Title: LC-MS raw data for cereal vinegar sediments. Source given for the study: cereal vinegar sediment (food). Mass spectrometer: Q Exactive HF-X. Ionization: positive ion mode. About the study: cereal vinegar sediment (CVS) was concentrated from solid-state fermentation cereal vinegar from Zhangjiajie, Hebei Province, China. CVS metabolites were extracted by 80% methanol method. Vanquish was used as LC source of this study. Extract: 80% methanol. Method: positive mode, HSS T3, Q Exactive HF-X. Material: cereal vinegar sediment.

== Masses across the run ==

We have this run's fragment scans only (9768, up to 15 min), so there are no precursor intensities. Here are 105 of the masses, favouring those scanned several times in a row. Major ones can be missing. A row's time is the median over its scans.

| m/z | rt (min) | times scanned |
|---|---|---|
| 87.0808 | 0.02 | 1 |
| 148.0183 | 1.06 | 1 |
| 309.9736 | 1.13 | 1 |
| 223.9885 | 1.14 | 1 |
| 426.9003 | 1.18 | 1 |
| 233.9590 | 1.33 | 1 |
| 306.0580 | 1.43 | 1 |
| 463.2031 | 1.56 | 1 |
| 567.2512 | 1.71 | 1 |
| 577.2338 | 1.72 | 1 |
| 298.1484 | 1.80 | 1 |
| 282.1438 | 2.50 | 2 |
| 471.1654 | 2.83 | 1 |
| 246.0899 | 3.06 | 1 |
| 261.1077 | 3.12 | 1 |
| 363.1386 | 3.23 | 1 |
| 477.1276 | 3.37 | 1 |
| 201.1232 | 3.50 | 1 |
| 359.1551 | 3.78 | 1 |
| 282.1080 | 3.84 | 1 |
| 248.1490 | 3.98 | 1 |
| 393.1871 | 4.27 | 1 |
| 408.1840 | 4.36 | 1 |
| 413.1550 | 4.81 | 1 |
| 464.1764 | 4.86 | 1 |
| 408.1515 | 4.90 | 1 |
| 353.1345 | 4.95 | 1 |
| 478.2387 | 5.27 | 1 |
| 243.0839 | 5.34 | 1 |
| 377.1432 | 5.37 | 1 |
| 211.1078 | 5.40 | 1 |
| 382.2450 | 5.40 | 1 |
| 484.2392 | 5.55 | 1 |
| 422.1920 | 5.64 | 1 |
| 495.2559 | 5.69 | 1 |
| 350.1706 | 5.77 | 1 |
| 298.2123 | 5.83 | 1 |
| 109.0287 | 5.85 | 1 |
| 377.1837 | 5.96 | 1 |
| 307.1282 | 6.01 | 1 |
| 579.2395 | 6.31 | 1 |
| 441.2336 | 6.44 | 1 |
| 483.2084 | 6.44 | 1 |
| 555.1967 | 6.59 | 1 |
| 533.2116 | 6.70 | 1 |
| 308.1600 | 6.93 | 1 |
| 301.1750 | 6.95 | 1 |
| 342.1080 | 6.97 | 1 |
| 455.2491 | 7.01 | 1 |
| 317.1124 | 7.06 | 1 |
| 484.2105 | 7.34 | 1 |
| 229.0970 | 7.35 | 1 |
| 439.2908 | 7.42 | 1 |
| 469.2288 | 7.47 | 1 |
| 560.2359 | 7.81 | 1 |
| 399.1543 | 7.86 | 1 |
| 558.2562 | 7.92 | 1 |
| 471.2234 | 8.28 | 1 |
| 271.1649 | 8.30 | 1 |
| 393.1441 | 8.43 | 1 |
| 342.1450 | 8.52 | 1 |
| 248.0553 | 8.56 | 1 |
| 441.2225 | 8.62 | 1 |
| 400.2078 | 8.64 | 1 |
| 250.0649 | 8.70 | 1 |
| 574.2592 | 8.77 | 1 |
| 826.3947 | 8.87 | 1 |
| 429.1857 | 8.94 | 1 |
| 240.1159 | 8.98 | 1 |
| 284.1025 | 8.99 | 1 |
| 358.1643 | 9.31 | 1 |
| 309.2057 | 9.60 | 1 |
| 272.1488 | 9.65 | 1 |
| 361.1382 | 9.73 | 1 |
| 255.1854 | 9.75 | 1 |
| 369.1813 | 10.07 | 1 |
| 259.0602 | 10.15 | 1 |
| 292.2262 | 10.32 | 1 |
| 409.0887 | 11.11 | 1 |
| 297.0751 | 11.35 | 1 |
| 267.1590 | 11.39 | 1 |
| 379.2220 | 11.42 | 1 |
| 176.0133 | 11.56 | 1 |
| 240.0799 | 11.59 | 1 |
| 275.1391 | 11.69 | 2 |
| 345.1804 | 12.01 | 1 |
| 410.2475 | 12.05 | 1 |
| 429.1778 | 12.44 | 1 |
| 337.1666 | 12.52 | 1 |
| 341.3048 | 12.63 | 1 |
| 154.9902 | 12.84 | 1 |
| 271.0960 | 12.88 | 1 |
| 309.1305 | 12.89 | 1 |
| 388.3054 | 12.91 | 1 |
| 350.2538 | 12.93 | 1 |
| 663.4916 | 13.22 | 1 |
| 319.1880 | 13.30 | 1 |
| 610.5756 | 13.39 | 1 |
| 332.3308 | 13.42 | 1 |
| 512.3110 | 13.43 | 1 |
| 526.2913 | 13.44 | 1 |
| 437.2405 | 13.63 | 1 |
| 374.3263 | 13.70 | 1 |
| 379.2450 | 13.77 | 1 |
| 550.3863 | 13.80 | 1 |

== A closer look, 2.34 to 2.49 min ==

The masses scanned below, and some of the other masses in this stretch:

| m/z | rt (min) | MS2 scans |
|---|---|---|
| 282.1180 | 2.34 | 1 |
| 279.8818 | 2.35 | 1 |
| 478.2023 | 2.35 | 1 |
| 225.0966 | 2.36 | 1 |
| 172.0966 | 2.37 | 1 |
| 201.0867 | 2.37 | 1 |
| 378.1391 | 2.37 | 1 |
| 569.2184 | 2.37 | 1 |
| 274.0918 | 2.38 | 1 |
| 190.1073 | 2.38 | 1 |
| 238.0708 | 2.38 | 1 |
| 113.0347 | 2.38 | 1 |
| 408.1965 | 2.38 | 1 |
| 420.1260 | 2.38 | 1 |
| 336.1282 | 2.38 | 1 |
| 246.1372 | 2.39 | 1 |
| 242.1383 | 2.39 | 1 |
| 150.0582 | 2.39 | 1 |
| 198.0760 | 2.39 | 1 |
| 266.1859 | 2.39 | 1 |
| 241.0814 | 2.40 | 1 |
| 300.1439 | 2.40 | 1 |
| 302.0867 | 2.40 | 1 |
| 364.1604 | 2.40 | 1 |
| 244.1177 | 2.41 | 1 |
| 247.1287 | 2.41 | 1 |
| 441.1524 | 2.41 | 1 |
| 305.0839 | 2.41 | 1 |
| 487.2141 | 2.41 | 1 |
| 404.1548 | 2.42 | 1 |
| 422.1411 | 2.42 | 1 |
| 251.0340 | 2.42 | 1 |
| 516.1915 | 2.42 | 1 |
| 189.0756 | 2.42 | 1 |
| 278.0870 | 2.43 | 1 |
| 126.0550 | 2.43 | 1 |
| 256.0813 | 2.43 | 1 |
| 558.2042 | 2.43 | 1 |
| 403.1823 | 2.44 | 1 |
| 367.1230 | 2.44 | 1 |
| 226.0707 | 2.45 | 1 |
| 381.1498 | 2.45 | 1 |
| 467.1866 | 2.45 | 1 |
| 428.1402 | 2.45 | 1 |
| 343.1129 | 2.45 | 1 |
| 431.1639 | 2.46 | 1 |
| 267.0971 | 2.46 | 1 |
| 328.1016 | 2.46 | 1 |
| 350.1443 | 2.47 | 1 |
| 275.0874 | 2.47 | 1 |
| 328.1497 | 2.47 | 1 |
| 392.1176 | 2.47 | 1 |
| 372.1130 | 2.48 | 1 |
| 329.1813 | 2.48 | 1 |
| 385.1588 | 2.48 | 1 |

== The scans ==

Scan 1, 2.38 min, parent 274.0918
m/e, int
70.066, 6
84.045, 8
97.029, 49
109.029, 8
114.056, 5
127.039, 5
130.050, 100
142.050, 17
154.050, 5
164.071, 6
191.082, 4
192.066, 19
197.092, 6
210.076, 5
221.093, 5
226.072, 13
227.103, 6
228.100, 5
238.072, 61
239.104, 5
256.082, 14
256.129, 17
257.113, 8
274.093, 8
Composition C11H16NO7+; not identified further. Class: Carboxylic acids and derivatives.
Annotated peaks:
  70.066 C4H8N+
  84.045 C4H6NO+ (loss of C7H10O6)
  97.029 C5H5O2+ (loss of C6H11NO5)
  109.029 C6H5O2+ (loss of C5H11NO5)
  114.056 C5H8NO2+ (loss of C6H8O5)
  127.039 C6H7O3+ (loss of C5H9NO4)
  130.050 C5H8NO3+ (loss of C6H8O4)
  142.050 C6H8NO3+ (loss of C5H8O4)
  154.050 C7H8NO3+ (loss of C4H8O4)
  164.071 C9H10NO2+ (loss of C2H6O5)
  192.066 C10H10NO3+
  210.076 C10H12NO4+ (loss of CH2O2 + H2O)
  226.072 C10H12NO5+ (loss of CH4O2)
  238.072 C11H12NO5+ (loss of 2 H2O)
  256.082 C11H14NO6+ (loss of H2O)
  274.093 C11H16NO7+ precursor

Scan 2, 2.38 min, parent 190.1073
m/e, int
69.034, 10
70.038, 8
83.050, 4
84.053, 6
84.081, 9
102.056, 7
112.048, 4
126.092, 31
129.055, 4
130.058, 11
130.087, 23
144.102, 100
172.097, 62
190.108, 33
Composition C8H16NO4+; not identified further. Class: Carboxylic acids and derivatives.
Annotated peaks:
  69.034 C4H5O+ (loss of C4H11NO3)
  83.050 C5H7O+ (loss of C3H9NO3)
  84.081 C5H10N+ (loss of C3H6O4)
  102.056 C4H8NO2+ (loss of C4H8O2)
  126.092 C7H12NO+ (loss of CH2O2 + H2O)
  129.055 C6H9O3+ (loss of C2H7NO)
  130.087 C6H12NO2+ (loss of C2H4O2)
  144.102 C7H14NO2+ (loss of CH2O2)
  172.097 C8H14NO3+ (loss of H2O)
  190.108 C8H16NO4+ precursor

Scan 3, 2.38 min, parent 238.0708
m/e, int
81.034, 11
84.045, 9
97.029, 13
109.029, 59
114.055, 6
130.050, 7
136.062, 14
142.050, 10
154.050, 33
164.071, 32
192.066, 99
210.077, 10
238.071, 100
Composition C11H12NO5+; not identified further. Class: Carboxylic acids and derivatives.
Annotated peaks:
  81.034 C5H5O+ (loss of C6H7NO4)
  84.045 C4H6NO+ (loss of C7H6O4)
  97.029 C5H5O2+ (loss of C6H7NO3)
  109.029 C6H5O2+ (loss of C5H7NO3)
  114.055 C5H8NO2+ (loss of C6H4O3)
  130.050 C5H8NO3+ (loss of C6H4O2)
  142.050 C6H8NO3+ (loss of C5H4O2)
  154.050 C7H8NO3+ (loss of C4H4O2)
  164.071 C9H10NO2+ (loss of C2H2O3)
  192.066 C10H10NO3+ (loss of CH2O2)
  210.077 C10H12NO4+ (loss of CO)
  238.071 C11H12NO5+ precursor

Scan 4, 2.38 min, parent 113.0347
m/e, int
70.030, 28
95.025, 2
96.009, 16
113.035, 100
[M+H]+ of C4H4N2O2; probably Uracil, O=c1cc[nH]c(=O)[nH]1 or a near isomer.
Candidates for C4H4N2O2 [M+H]+, with the chance of each:
  Uracil, O=c1cc[nH]c(=O)[nH]1: 40%
  other: 60%
Annotated peaks:
  70.030 C3H4NO+ (loss of HNCO)
  95.025 C4H3N2O+ (loss of H2O)
  96.009 C4H2NO2+ (loss of NH3)
  113.035 C4H5N2O2+ precursor

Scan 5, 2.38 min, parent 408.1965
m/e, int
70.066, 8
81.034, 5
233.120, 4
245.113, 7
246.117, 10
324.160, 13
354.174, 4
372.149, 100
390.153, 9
Tentative composition C16H30N3O9+. Another ion of the same compound would help confirm this. Some main peaks are unassigned, so the spectrum may be mixed.

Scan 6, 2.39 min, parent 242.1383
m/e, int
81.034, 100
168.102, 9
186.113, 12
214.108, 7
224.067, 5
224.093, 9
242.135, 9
Composition C12H20NO4+; not identified further.
Annotated peaks:
  81.034 C5H5O+ (loss of C7H15NO3)
  168.102 C9H14NO2+ (loss of C3H6O2)
  186.113 C9H16NO3+ (loss of C3H4O)
  214.108 C10H16NO4+ (loss of C2H4)

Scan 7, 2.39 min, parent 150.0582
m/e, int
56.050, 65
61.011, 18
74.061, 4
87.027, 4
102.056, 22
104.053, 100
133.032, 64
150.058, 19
Putatively Methionine (C5H11NO2S, [M+H]+): CSCCC(N)C(=O)O.
Annotated peaks:
  56.050 C3H6N+ (loss of C2H6O2S)
  61.011 C2H5S+ (loss of C3H7NO2)
  74.061 C3H8NO+ (loss of C2H4OS)
  87.027 C4H7S+ (loss of CH5NO2)
  102.056 C4H8NO2+ (loss of CH4S)
  104.053 C4H10NS+ (loss of CH2O2)
  133.032 C5H9O2S+ (loss of NH3)
  150.058 C5H12NO2S+ precursor

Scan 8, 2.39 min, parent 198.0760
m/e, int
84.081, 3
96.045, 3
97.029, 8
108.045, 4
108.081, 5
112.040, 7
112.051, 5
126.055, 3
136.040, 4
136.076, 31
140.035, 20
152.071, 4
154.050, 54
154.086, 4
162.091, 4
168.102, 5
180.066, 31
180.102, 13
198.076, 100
Composition C9H12NO4+; not identified further.
Annotated peaks:
  84.081 C5H10N+ (loss of C4H2O4)
  96.045 C5H6NO+ (loss of C4H6O3)
  97.029 C5H5O2+ (loss of C4H7NO2)
  108.045 C6H6NO+ (loss of C3H6O3)
  108.081 C7H10N+ (loss of C2H2O4)
  112.040 C5H6NO2+ (loss of C4H6O2)
  126.055 C6H8NO2+ (loss of C3H4O2)
  136.040 C7H6NO2+ (loss of C2H6O2)
  136.076 C8H10NO+ (loss of CH2O3)
  140.035 C6H6NO3+ (loss of C3H6O)
  152.071 C8H10NO2+ (loss of CH2O2)
  154.050 C7H8NO3+ (loss of C2H4O)
  154.086 C8H12NO2+ (loss of CO2)
  180.066 C9H10NO3+ (loss of H2O)
  198.076 C9H12NO4+ precursor

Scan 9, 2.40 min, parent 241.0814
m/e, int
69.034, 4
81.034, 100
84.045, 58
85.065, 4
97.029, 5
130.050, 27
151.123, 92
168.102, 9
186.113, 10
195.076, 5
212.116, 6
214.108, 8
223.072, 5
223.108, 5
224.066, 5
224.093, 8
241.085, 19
Composition C10H13N2O5+; not identified further.
Annotated peaks:
  69.034 C4H5O+ (loss of C6H8N2O4)
  81.034 C5H5O+ (loss of C5H8N2O4)
  84.045 C4H6NO+ (loss of C6H7NO4)
  85.065 C5H9O+ (loss of C5H4N2O4)
  97.029 C5H5O2+ (loss of C5H8N2O3)
  130.050 C5H8NO3+ (loss of C5H5NO2)
  223.072 C10H11N2O4+ (loss of H2O)
  241.085 C10H13N2O5+ precursor

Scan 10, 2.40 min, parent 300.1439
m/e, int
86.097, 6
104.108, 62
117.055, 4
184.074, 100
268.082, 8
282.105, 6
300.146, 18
Formula only (level 4): ion C14H22NO6+; adduct uncertain.
Annotated peaks:
  86.097 C5H12N+
  104.108 C5H14NO+ (loss of C9H8O5)
  117.055 C5H9O3+ (loss of C9H13NO3)
  300.146 C14H22NO6+ precursor

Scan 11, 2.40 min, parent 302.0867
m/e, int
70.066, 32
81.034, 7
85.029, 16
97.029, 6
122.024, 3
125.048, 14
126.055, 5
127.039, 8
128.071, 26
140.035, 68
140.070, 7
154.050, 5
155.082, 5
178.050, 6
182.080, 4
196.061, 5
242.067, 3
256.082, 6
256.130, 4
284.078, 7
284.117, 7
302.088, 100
Ion C12H16NO8+, likely [M+H]+ of C12H15NO8; structure open.
Annotated peaks:
  70.066 C4H8N+
  81.034 C5H5O+
  85.029 C4H5O2+
  97.029 C5H5O2+
  122.024 C6H4NO2+ (loss of C6H12O6)
  125.048 C6H7NO2+•
  126.055 C6H8NO2+ (loss of C6H8O6)
  127.039 C6H7O3+ (loss of C6H9NO5)
  128.071 C6H10NO2+ (loss of C6H6O6)
  140.035 C6H6NO3+ (loss of C6H10O5)
  140.070 C7H10NO2+ (loss of C5H6O6)
  154.050 C7H8NO3+ (loss of C5H8O5)
  178.050 C9H8NO3+ (loss of C3H8O5)
  196.061 C9H10NO4+ (loss of C3H6O4)
  242.067 C10H12NO6+ (loss of C2H4O2)
  284.078 C12H14NO7+ (loss of H2O)
  302.088 C12H16NO8+ precursor

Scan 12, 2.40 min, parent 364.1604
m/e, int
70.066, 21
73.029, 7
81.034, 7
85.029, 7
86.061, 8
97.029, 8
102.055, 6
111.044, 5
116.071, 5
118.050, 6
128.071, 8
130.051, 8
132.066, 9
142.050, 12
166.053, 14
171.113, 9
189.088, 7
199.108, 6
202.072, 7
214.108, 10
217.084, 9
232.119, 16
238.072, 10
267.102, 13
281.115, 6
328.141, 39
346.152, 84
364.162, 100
Precursor ion composition C15H26NO9+; no structure assigned.
Annotated peaks:
  70.066 C4H8N+
  73.029 C3H5O2+
  81.034 C5H5O+
  85.029 C4H5O2+
  86.061 C4H8NO+
  97.029 C5H5O2+
  102.055 C4H8NO2+
  111.044 C6H7O2+
  116.071 C5H10NO2+
  118.050 C4H8NO3+
  128.071 C6H10NO2+
  130.051 C5H8NO3+
  132.066 C5H10NO3+
  142.050 C6H8NO3+
  202.072 C8H12NO5+ (loss of C7H14O4)
  214.108 C10H16NO4+ (loss of C5H10O5)
  232.119 C10H18NO5+ (loss of C5H8O4)
  328.141 C15H22NO7+ (loss of 2 H2O)
  346.152 C15H24NO8+ (loss of H2O)
  364.162 C15H26NO9+ precursor

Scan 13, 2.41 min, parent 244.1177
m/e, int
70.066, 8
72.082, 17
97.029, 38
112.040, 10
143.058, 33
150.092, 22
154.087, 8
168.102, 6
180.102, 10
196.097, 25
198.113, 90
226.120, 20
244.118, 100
Composition C11H18NO5+; not identified further. Class: Carboxylic acids and derivatives.
Annotated peaks:
  70.066 C4H8N+ (loss of C7H10O5)
  72.082 C4H10N+ (loss of C7H8O5)
  97.029 C5H5O2+ (loss of C6H13NO3)
  112.040 C5H6NO2+ (loss of C6H12O3)
  150.092 C9H12NO+ (loss of C2H6O4)
  154.087 C8H12NO2+ (loss of C3H6O3)
  168.102 C9H14NO2+ (loss of C2H4O3)
  180.102 C10H14NO2+ (loss of CH2O2 + H2O)
  196.097 C10H14NO3+ (loss of CH4O2)
  198.113 C10H16NO3+ (loss of CH2O2)
  244.118 C11H18NO5+ precursor

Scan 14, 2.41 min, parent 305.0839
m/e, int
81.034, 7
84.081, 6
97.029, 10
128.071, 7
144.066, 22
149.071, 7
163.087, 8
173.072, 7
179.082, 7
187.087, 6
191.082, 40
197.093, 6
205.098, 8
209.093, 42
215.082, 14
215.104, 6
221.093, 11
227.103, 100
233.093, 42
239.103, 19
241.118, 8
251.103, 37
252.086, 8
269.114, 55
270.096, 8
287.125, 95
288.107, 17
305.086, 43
Probably not a sample metabolite as such: calcium adduct ion, CaC10H21N2O4S+.

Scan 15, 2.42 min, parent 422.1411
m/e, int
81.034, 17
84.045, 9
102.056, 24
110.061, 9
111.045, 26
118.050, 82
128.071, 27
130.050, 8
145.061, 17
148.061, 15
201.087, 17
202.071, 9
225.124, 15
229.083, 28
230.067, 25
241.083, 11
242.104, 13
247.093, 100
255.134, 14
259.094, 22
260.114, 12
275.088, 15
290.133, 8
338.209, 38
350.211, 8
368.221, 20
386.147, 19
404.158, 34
Ion C15H24N3O11+, likely [M+H]+ of C15H23N3O11; structure open.
Annotated peaks:
  81.034 C5H5O+
  84.045 C4H6NO+
  102.056 C4H8NO2+
  110.061 C6H8NO+
  111.045 C6H7O2+
  118.050 C4H8NO3+
  128.071 C6H10NO2+
  130.050 C5H8NO3+
  145.061 C5H9N2O3+
  148.061 C5H10NO4+
  201.087 C8H13N2O4+
  202.071 C8H12NO5+
  225.124 C11H17N2O3+ (loss of C4H7NO8)
  229.083 C9H13N2O5+ (loss of C6H11NO6)
  230.067 C9H12NO6+ (loss of C6H12N2O5)
  241.083 C10H13N2O5+ (loss of C5H11NO6)
  242.104 C11H16NO5+ (loss of C4H8N2O6)
  247.093 C9H15N2O6+ (loss of C6H9NO5)
  255.134 C12H19N2O4+ (loss of C3H5NO7)
  259.094 C10H15N2O6+ (loss of C5H9NO5)
  260.114 C11H18NO6+ (loss of C4H6N2O5)
  275.088 C10H15N2O7+ (loss of C5H9NO4)

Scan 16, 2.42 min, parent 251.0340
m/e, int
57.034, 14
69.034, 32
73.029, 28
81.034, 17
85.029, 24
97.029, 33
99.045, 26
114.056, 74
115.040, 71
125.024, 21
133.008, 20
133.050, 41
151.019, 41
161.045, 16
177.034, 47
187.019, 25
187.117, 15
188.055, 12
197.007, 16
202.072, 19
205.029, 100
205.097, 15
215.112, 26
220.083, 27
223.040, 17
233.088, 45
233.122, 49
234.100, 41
Mass differences fit CO to 223.040, CH2O2 to 205.029, CH2O2 + H2O to 187.019, C2H2O3 to 177.034. Small ions: 161.045 C6H9O5+, 133.050 C5H9O4+, 125.024 C6H5O3+, 115.040 C5H7O3+, 114.056 C5H8NO2+, 99.045 C5H7O2+, 97.029 C5H5O2+, 85.029 C4H5O2+, 81.034 C5H5O+, 73.029 C3H5O2+, 69.034 C4H5O+.

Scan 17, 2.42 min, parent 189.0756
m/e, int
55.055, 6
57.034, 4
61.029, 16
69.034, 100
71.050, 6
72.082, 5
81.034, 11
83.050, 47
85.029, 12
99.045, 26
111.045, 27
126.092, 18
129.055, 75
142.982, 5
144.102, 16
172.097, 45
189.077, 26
Composition C8H13O5+; not identified further.
Annotated peaks:
  55.055 C4H7+ (loss of C4H6O5)
  57.034 C3H5O+ (loss of C5H8O4)
  61.029 C2H5O2+ (loss of C6H8O3)
  69.034 C4H5O+ (loss of C4H8O4)
  71.050 C4H7O+ (loss of C4H6O4)
  81.034 C5H5O+ (loss of C3H8O4)
  83.050 C5H7O+ (loss of C3H6O4)
  85.029 C4H5O2+ (loss of C4H8O3)
  99.045 C5H7O2+ (loss of C3H6O3)
  111.045 C6H7O2+ (loss of C2H6O3)
  129.055 C6H9O3+ (loss of C2H4O2)
  189.077 C8H13O5+ precursor

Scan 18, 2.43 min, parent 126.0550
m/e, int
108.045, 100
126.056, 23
Composition C6H8NO2+; not identified further. Class: Pyridines and derivatives.
Annotated peaks:
  108.045 C6H6NO+ (loss of H2O)
  126.056 C6H8NO2+ precursor

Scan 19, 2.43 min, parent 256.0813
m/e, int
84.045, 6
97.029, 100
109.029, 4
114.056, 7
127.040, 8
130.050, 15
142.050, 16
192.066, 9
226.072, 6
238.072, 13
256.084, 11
Composition C11H14NO6+; not identified further. Class: Carboxylic acids and derivatives.
Annotated peaks:
  84.045 C4H6NO+ (loss of C7H8O5)
  97.029 C5H5O2+ (loss of C6H9NO4)
  109.029 C6H5O2+ (loss of C5H9NO4)
  114.056 C5H8NO2+ (loss of C6H6O4)
  127.040 C6H7O3+ (loss of C5H7NO3)
  130.050 C5H8NO3+ (loss of C6H6O3)
  142.050 C6H8NO3+ (loss of C5H6O3)
  192.066 C10H10NO3+ (loss of CH2O2 + H2O)
  226.072 C10H12NO5+ (loss of CH2O)
  238.072 C11H12NO5+ (loss of H2O)
  256.084 C11H14NO6+ precursor

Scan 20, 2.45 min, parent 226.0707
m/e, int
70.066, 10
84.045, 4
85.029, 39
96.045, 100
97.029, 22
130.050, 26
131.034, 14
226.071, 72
Composition C10H12NO5+; not identified further.
Annotated peaks:
  70.066 C4H8N+ (loss of C6H4O5)
  84.045 C4H6NO+ (loss of C6H6O4)
  85.029 C4H5O2+ (loss of C6H7NO3)
  96.045 C5H6NO+ (loss of C5H6O4)
  97.029 C5H5O2+ (loss of C5H7NO3)
  130.050 C5H8NO3+ (loss of C5H4O2)
  131.034 C5H7O4+ (loss of C5H5NO)
  226.071 C10H12NO5+ precursor

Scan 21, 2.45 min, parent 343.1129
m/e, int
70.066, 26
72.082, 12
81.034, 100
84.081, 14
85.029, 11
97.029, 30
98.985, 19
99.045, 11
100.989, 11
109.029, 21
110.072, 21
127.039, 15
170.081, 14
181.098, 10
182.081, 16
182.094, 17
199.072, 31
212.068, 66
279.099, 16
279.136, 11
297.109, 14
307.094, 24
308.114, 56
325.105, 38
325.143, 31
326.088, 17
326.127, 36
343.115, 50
Composition C14H19N2O8+; not identified further. Another ion of the same compound would help confirm this.
Annotated peaks:
  70.066 C4H8N+
  72.082 C4H10N+
  81.034 C5H5O+
  84.081 C5H10N+
  85.029 C4H5O2+
  97.029 C5H5O2+
  99.045 C5H7O2+
  109.029 C6H5O2+
  127.039 C6H7O3+
  170.081 C8H12NO3+ (loss of C6H7NO5)
  181.098 C9H13N2O2+ (loss of C5H6O6)
  182.094 C10H14O3+•
  199.072 C8H11N2O4+ (loss of C6H8O4)
  279.099 C13H15N2O5+ (loss of CH2O2 + H2O)
  297.109 C13H17N2O6+ (loss of CH2O2)
  307.094 C14H15N2O6+ (loss of 2 H2O)
  325.105 C14H17N2O7+ (loss of H2O)
  326.088 C14H16NO8+ (loss of NH3)
  343.115 C14H19N2O8+ precursor

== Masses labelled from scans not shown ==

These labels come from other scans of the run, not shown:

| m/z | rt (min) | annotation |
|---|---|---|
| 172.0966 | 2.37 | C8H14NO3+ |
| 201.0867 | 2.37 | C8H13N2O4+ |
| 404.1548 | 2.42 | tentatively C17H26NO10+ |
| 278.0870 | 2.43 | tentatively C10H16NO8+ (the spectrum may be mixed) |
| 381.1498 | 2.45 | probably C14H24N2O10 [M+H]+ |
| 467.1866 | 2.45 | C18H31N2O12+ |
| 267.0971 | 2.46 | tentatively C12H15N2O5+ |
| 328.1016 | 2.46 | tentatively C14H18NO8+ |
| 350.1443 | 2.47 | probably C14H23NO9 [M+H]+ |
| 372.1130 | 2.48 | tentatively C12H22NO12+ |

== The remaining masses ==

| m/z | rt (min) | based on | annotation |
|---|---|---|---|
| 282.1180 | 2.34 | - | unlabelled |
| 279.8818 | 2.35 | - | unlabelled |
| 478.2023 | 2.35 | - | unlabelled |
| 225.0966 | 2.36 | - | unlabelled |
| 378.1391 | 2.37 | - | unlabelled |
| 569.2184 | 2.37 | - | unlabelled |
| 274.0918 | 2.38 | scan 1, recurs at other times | C11H16NO7+ (perhaps background, or a peak's tail) |
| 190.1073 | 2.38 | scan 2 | C8H16NO4+ |
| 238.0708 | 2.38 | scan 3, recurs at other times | C11H12NO5+ (perhaps background, or a peak's tail) |
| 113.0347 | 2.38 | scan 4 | likely Uracil or an isomer, C4H4N2O2 [M+H]+ |
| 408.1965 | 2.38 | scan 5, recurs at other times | tentatively C16H30N3O9+ (the spectrum may be mixed) (perhaps background, or a peak's tail) |
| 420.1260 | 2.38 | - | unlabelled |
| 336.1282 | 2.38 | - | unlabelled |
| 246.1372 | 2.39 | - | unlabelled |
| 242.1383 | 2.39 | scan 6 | C12H20NO4+ |
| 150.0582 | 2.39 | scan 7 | putatively Methionine, C5H11NO2S [M+H]+ |
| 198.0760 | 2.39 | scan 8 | C9H12NO4+ |
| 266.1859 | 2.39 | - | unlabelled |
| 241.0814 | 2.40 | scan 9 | C10H13N2O5+ |
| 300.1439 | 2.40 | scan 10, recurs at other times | C14H22NO6+ (perhaps background, or a peak's tail) |
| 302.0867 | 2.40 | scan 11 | probably C12H15NO8 [M+H]+ |
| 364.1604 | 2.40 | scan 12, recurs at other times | C15H26NO9+ (perhaps background, or a peak's tail) |
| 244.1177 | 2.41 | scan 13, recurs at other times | C11H18NO5+ (perhaps background, or a peak's tail) |
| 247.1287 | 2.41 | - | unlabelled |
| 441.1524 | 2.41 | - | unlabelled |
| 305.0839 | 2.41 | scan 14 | probably a calcium adduct ion |
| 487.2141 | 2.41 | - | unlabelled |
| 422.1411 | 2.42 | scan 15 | probably C15H23N3O11 [M+H]+ |
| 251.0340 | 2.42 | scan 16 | unlabelled |
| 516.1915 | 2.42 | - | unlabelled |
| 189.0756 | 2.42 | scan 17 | C8H13O5+ |
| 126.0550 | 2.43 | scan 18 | C6H8NO2+ |
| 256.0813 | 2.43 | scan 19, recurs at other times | C11H14NO6+ (perhaps background, or a peak's tail) |
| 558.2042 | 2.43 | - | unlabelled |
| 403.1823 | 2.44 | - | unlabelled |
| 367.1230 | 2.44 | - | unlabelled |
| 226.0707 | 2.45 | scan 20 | C10H12NO5+ |
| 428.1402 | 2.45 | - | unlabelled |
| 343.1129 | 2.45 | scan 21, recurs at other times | probably C14H19N2O8+ (perhaps background, or a peak's tail) |
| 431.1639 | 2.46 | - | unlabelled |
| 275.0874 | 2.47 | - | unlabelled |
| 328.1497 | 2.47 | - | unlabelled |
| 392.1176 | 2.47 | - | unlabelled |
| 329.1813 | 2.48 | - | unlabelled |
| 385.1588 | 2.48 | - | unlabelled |